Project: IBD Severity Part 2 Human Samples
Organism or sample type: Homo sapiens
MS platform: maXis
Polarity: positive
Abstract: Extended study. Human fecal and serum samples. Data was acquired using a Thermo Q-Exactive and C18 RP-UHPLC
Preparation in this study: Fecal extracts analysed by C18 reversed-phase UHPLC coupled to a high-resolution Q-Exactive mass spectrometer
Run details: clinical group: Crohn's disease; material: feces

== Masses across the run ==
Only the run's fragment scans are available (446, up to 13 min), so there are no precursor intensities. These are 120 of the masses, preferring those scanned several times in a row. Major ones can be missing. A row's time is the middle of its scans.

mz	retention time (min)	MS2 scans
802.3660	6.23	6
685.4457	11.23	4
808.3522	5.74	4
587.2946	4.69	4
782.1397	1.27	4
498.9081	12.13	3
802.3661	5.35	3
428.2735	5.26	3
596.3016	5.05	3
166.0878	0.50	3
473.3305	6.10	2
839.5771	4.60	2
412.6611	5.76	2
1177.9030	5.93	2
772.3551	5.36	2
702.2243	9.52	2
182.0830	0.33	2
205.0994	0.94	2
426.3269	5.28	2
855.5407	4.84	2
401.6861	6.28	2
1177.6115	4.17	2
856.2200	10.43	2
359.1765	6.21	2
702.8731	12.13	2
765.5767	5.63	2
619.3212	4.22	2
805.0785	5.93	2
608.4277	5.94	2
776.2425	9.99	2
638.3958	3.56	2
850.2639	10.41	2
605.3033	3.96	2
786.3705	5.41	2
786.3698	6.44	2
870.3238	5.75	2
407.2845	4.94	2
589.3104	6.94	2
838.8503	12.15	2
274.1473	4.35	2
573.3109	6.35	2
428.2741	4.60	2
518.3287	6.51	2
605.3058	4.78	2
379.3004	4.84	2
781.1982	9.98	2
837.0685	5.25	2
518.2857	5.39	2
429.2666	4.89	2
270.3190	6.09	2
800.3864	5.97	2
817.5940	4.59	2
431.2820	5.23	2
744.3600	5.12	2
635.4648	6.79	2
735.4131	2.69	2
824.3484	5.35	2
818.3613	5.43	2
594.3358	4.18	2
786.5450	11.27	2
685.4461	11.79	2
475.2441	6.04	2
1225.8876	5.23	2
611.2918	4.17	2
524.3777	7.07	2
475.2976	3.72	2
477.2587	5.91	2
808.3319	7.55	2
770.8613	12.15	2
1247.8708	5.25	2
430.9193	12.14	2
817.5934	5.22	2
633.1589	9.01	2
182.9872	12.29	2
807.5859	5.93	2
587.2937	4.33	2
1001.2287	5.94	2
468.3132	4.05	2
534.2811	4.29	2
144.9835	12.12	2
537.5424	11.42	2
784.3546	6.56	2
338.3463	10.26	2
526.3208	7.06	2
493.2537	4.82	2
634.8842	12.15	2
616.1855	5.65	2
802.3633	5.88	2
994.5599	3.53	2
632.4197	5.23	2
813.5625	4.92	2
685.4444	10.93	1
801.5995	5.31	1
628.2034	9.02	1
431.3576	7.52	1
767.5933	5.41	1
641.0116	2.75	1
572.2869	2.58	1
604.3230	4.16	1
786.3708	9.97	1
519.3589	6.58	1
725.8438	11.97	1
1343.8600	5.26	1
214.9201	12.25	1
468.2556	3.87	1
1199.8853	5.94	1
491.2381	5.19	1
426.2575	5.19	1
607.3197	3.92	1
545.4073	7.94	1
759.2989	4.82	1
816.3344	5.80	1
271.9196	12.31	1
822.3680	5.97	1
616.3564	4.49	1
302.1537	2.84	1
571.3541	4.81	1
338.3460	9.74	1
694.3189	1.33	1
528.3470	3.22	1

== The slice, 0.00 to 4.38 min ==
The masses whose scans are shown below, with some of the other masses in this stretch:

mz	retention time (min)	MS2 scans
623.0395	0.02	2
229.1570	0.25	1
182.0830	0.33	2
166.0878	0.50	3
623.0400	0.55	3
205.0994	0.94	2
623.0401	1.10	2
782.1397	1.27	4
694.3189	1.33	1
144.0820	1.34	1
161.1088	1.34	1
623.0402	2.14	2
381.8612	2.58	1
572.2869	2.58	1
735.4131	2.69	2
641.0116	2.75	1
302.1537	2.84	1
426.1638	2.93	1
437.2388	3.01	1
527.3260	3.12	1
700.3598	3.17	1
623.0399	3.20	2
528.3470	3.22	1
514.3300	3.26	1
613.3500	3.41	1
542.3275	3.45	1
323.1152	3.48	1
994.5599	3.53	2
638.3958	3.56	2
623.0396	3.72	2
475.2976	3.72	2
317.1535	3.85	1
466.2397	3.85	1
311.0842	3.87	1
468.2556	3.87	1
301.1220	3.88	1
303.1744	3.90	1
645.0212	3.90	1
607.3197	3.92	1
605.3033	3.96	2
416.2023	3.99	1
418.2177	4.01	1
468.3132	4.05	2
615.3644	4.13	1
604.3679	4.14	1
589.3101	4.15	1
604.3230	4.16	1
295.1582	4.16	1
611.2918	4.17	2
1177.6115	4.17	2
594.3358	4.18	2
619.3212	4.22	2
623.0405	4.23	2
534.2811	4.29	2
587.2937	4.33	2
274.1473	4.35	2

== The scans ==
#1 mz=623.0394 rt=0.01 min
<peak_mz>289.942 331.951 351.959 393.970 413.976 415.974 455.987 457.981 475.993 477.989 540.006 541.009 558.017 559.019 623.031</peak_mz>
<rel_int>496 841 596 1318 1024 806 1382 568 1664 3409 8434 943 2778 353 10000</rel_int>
Likely inorganic or metal-containing ion. This scan alone may not settle the call.

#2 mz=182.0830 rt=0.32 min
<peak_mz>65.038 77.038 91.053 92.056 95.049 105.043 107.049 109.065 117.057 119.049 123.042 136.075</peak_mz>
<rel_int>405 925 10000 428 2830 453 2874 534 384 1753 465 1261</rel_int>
Losses from the precursor: CH2O2 to 136.075, C2H5NO2 to 107.049. [M+H]+ of C9H11NO3; best candidate, uncertain: Tyrosine, NC(Cc1ccc(O)cc1)C(=O)O.
Chance of each structure for C9H11NO3 [M+H]+: Tyrosine, NC(Cc1ccc(O)cc1)C(=O)O: 0.63; none of these: 0.37

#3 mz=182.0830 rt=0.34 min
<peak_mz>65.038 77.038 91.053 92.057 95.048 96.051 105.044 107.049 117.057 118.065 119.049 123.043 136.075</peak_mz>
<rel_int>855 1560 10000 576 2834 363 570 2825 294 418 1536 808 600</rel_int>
Composition C9H12NO3+; not identified further. Likely class: Carboxylic acids and derivatives.

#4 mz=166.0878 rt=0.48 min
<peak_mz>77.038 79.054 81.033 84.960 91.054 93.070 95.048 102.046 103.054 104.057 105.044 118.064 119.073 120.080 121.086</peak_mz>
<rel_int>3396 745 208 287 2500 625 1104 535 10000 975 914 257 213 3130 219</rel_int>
Losses from the precursor: CH2O2 to 120.080, C2H5NO2 to 91.054. [M+H]+ of C9H11NO2; best candidate, uncertain: Phenylalanine, NC(Cc1ccccc1)C(=O)O.
Chance of each structure for C9H11NO2 [M+H]+: Phenylalanine, NC(Cc1ccccc1)C(=O)O: 0.67; none of these: 0.33

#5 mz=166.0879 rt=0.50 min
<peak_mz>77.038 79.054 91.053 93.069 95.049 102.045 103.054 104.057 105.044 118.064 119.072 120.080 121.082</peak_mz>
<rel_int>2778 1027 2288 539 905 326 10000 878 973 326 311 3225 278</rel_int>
Losses from the precursor: CH2O2 to 120.080, C2H5NO2 to 91.053. [M+H]+ of C9H11NO2; best candidate, uncertain: Phenylalanine, NC(Cc1ccccc1)C(=O)O.
Chance of each structure for C9H11NO2 [M+H]+: Phenylalanine, NC(Cc1ccccc1)C(=O)O: 0.67; none of these: 0.33

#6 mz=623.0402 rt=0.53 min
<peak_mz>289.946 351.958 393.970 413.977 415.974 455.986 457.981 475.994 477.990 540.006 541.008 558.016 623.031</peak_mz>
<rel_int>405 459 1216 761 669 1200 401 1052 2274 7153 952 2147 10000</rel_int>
Likely inorganic or metal-containing ion. This scan alone may not settle the call.

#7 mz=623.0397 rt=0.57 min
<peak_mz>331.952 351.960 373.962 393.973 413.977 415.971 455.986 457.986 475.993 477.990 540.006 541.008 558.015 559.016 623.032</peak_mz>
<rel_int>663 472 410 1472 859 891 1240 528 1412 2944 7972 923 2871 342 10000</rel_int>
Likely inorganic or metal-containing ion. This scan alone may not settle the call.

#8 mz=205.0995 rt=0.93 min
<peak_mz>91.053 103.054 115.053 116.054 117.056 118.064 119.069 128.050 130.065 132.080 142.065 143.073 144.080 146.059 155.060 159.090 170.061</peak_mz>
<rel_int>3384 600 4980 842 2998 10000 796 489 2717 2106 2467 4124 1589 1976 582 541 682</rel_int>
Losses from the precursor: C2H5NO2 to 130.065. [M+H]+ of C11H12N2O2; best candidate, uncertain: Tryptophan, NC(Cc1c[nH]c2ccccc12)C(=O)O.
Chance of each structure for C11H12N2O2 [M+H]+: Tryptophan, NC(Cc1c[nH]c2ccccc12)C(=O)O: 0.51; none of these: 0.49

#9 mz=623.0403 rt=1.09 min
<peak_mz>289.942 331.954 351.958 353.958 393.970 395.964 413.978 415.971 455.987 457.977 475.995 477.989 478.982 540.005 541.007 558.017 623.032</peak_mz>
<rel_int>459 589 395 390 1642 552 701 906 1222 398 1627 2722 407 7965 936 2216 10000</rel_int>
Likely inorganic or metal-containing ion. This scan alone may not settle the call.

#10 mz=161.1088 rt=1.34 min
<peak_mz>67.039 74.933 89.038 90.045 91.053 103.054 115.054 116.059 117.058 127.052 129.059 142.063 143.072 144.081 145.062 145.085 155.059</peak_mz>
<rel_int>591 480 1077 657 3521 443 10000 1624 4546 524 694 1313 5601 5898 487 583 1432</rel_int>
Losses from the precursor: NH3 to 144.081. Likely Tryptamine, NCCc1c[nH]c2ccccc12 (C10H12N2, [M+H]+). Likely class: Indoles and derivatives.
Chance of each structure for C10H12N2 [M+H]+: Tryptamine, NCCc1c[nH]c2ccccc12: 0.78; none of these: 0.22

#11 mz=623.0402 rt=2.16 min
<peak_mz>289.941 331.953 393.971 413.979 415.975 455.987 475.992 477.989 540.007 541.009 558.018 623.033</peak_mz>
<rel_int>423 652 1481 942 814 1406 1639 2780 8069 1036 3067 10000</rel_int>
Likely inorganic or metal-containing ion. This scan alone may not settle the call.

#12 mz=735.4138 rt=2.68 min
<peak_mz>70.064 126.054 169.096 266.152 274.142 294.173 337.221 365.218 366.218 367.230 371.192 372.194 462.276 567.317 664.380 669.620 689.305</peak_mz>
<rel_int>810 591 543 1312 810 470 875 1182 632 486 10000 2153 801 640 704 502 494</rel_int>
Likely formula C34H54N8O10 ([M+H]+, ion C34H55N8O10+). Likely class: Polypeptides.
Chance of each structure for C34H54N8O10 [M+H]+: CC(N)C(=O)N1CCCC1C(=O)N1CCCC1C(=O)NC(C(=O)N1CCCC1C(=O)N1CCCC1C(=O)NC(C)C(=O)NC(CO)C(=O)O)C(C)C (in silico): 0.14; none of these: 0.86

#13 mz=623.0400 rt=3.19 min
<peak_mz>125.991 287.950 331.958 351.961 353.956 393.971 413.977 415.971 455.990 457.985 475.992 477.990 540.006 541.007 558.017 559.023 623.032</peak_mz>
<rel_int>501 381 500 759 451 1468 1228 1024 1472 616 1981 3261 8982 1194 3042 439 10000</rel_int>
Likely inorganic or metal-containing ion. This scan alone may not settle the call.

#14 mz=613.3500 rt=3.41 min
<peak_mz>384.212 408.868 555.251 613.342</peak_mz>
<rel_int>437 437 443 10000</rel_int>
Composition C26H54NaO14+; not identified further. This ion alone may not settle the call.

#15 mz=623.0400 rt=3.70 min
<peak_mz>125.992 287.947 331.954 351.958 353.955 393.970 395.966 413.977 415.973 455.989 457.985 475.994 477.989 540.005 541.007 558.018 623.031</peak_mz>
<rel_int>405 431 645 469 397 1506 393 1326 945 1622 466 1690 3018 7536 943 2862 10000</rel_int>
Likely inorganic or metal-containing ion. This scan alone may not settle the call.

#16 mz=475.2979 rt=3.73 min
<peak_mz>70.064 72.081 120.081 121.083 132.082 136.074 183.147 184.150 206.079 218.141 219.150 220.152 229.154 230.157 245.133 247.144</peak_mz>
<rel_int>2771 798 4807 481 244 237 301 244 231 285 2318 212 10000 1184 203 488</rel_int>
Composition C25H39N4O5+; not identified further.

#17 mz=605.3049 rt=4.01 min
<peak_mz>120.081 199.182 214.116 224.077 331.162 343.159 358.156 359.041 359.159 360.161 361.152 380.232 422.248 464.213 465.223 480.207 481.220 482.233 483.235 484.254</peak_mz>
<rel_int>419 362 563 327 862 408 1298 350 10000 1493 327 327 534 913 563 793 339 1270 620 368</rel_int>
Ion formula probably C33H41N4O7+. This scan alone may not settle the call.

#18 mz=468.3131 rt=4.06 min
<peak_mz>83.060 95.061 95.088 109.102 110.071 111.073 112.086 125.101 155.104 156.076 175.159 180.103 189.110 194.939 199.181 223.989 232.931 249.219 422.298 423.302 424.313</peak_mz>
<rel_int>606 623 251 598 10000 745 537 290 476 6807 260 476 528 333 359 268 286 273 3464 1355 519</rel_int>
Ion formula probably C24H42N3O6+. This scan alone may not settle the call.
Chance of each structure for C24H41N3O6 [M+H]+: O=C(O)CCCCCCCCCCCCCCCC(O)C(=O)NC(Cc1cnc[nH]1)C(=O)O (in silico): 0.07; CCCCCCCCC1OOC(CCCCCCCC(=O)NC(Cc2cnc[nH]2)C(=O)O)O1 (in silico): 0.03; none of these: 0.90

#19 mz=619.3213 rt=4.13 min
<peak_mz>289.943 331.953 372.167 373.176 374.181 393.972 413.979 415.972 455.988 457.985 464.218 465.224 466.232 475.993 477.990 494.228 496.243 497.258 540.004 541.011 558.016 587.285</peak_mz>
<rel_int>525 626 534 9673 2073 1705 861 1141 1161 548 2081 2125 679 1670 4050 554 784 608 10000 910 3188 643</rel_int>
Likely formula C34H42N4O7 ([M+H]+, ion C34H43N4O7+). Much of the strong signal is not assigned to this ion.

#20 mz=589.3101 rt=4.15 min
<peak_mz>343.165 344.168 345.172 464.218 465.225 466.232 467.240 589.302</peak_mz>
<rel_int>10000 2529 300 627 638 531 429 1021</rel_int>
[M+H]+ of C33H40N4O6; best candidate, uncertain: C=CC1=C(C)C(CC2=NC(=Cc3[nH]c(CC4NC(=O)C(C)=C4CC)c(C)c3CCC(=O)O)C(CCC(=O)O)=C2C)NC1=O. Likely class: Tetrapyrroles and derivatives.
Chance of each structure for C33H40N4O6 [M+H]+: C=CC1=C(C)C(CC2=NC(=Cc3[nH]c(CC4NC(=O)C(C)=C4CC)c(C)c3CCC(=O)O)C(CCC(=O)O)=C2C)NC1=O: 0.59; none of these: 0.41

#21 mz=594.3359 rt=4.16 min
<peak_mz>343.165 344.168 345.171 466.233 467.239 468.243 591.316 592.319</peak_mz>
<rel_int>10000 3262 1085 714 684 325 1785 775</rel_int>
Ion formula probably C33H45N4O6+. The selected precursor is its M+1 isotope peak.

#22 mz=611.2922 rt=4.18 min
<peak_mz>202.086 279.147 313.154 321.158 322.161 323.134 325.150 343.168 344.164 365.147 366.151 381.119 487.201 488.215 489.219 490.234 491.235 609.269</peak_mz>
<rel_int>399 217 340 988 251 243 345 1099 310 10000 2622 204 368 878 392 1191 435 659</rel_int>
Comes out with scan 20, and the two masses fit one molecule, C33H40N4O6, as [M+H]+ there and [M+Na]+ here. [M+Na]+ of C33H40N4O6; best candidate, uncertain: C=CC1=C(C)C(CC2=NC(=Cc3[nH]c(CC4NC(=O)C(C)=C4CC)c(C)c3CCC(=O)O)C(CCC(=O)O)=C2C)NC1=O. Likely class: Tetrapyrroles and derivatives. This ion alone may not settle the call.

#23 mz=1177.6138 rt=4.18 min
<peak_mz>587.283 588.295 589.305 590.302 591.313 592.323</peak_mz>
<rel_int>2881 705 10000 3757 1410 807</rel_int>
Comes out with scan 20, and the two masses fit one molecule, C33H40N4O6, as [M+H]+ there and [2M+H]+ here. So this ion is probably C66H81N8O12+.

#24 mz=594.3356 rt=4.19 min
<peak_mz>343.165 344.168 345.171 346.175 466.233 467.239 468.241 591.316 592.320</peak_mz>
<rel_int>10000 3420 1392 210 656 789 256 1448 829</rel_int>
Ion formula probably C33H45N4O6+. The selected precursor is its M+1 isotope peak.

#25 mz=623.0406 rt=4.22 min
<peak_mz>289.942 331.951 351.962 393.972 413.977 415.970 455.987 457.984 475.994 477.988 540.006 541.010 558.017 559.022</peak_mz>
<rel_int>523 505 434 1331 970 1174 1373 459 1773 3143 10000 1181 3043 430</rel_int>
Likely inorganic or metal-containing ion. This scan alone may not settle the call.

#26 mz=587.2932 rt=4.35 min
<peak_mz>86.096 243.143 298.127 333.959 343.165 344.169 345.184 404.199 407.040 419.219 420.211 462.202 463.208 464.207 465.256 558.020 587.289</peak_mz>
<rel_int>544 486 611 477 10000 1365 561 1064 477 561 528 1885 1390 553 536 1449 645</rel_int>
Likely formula C33H38N4O6 ([M+H]+, ion C33H39N4O6+). This scan alone may not settle the call.

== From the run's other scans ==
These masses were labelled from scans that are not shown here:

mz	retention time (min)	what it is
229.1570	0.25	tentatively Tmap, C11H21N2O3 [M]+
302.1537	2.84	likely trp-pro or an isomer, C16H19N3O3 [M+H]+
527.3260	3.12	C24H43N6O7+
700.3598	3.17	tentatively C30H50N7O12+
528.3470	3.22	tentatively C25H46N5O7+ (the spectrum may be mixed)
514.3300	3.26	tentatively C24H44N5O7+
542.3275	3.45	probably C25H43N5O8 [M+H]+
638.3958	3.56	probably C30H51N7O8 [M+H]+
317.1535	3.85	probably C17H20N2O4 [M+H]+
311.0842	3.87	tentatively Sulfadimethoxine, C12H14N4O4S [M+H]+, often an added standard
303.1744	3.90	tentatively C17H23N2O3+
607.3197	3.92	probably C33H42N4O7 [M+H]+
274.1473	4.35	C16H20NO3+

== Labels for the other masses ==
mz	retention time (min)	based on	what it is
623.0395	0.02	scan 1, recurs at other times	probably an inorganic or metal-containing ion (perhaps background, or a peak's tail)
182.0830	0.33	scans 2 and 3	tentatively Tyrosine, C9H11NO3 [M+H]+
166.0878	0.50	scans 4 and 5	tentatively Phenylalanine, C9H11NO2 [M+H]+
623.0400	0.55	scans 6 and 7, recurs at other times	probably an inorganic or metal-containing ion (perhaps background, or a peak's tail)
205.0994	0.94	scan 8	tentatively Tryptophan, C11H12N2O2 [M+H]+
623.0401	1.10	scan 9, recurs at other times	probably an inorganic or metal-containing ion (perhaps background, or a peak's tail)
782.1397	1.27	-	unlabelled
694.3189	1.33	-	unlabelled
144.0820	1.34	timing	probably [M+H-NH3]+ of the molecule that gives 161.1088 (likely Tryptamine)
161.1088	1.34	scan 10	likely Tryptamine, C10H12N2 [M+H]+
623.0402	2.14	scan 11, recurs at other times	probably an inorganic or metal-containing ion (perhaps background, or a peak's tail)
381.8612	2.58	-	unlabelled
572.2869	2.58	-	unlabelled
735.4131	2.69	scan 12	probably C34H54N8O10 [M+H]+
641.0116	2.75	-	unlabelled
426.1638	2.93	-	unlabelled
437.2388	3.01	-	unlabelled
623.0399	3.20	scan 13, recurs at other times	probably an inorganic or metal-containing ion (perhaps background, or a peak's tail)
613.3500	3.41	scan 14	probably C26H54NaO14+
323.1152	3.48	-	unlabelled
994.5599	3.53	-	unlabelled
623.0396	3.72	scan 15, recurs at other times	probably an inorganic or metal-containing ion (perhaps background, or a peak's tail)
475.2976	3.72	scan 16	C25H39N4O5+
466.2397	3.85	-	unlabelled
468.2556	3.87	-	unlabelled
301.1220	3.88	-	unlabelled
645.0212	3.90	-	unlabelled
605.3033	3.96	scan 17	tentatively C33H41N4O7+
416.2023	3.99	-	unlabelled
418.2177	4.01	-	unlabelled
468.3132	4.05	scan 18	tentatively C24H42N3O6+
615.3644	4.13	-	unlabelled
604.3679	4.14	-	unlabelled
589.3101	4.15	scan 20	tentatively C=CC1=C(C)C(CC2=NC(=Cc3[nH]c(CC4NC(=O)C(C)=C4CC)c(C)c3CCC(=O)O)C(CCC(=O)O)=C2C)NC1=O, C33H40N4O6 [M+H]+
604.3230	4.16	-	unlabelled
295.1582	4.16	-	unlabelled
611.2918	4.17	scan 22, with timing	probably [M+Na]+ of the molecule that gives 589.3101 (C33H40N4O6)
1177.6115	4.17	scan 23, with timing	probably [2M+H]+ of the molecule that gives 589.3101 (C33H40N4O6)
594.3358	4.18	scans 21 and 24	perhaps an isotope peak of C33H45N4O6+
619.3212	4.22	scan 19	probably C34H42N4O7 [M+H]+ (the spectrum may be mixed)
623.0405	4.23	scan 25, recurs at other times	probably an inorganic or metal-containing ion (perhaps background, or a peak's tail)
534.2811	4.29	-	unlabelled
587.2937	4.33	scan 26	probably C33H38N4O6 [M+H]+

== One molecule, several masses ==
- At 1.34 min, 2 masses probably come from one molecule, likely Tryptamine (C10H12N2): 161.1088 [M+H]+ and 144.0820 [M+H-NH3]+.
- At 4.15 min, 3 masses probably come from one molecule, tentatively C=CC1=C(C)C(CC2=NC(=Cc3[nH]c(CC4NC(=O)C(C)=C4CC)c(C)c3CCC(=O)O)C(CCC(=O)O)=C2C)NC1=O (C33H40N4O6): 589.3101 [M+H]+, 611.2918 [M+Na]+ and 1177.6115 [2M+H]+.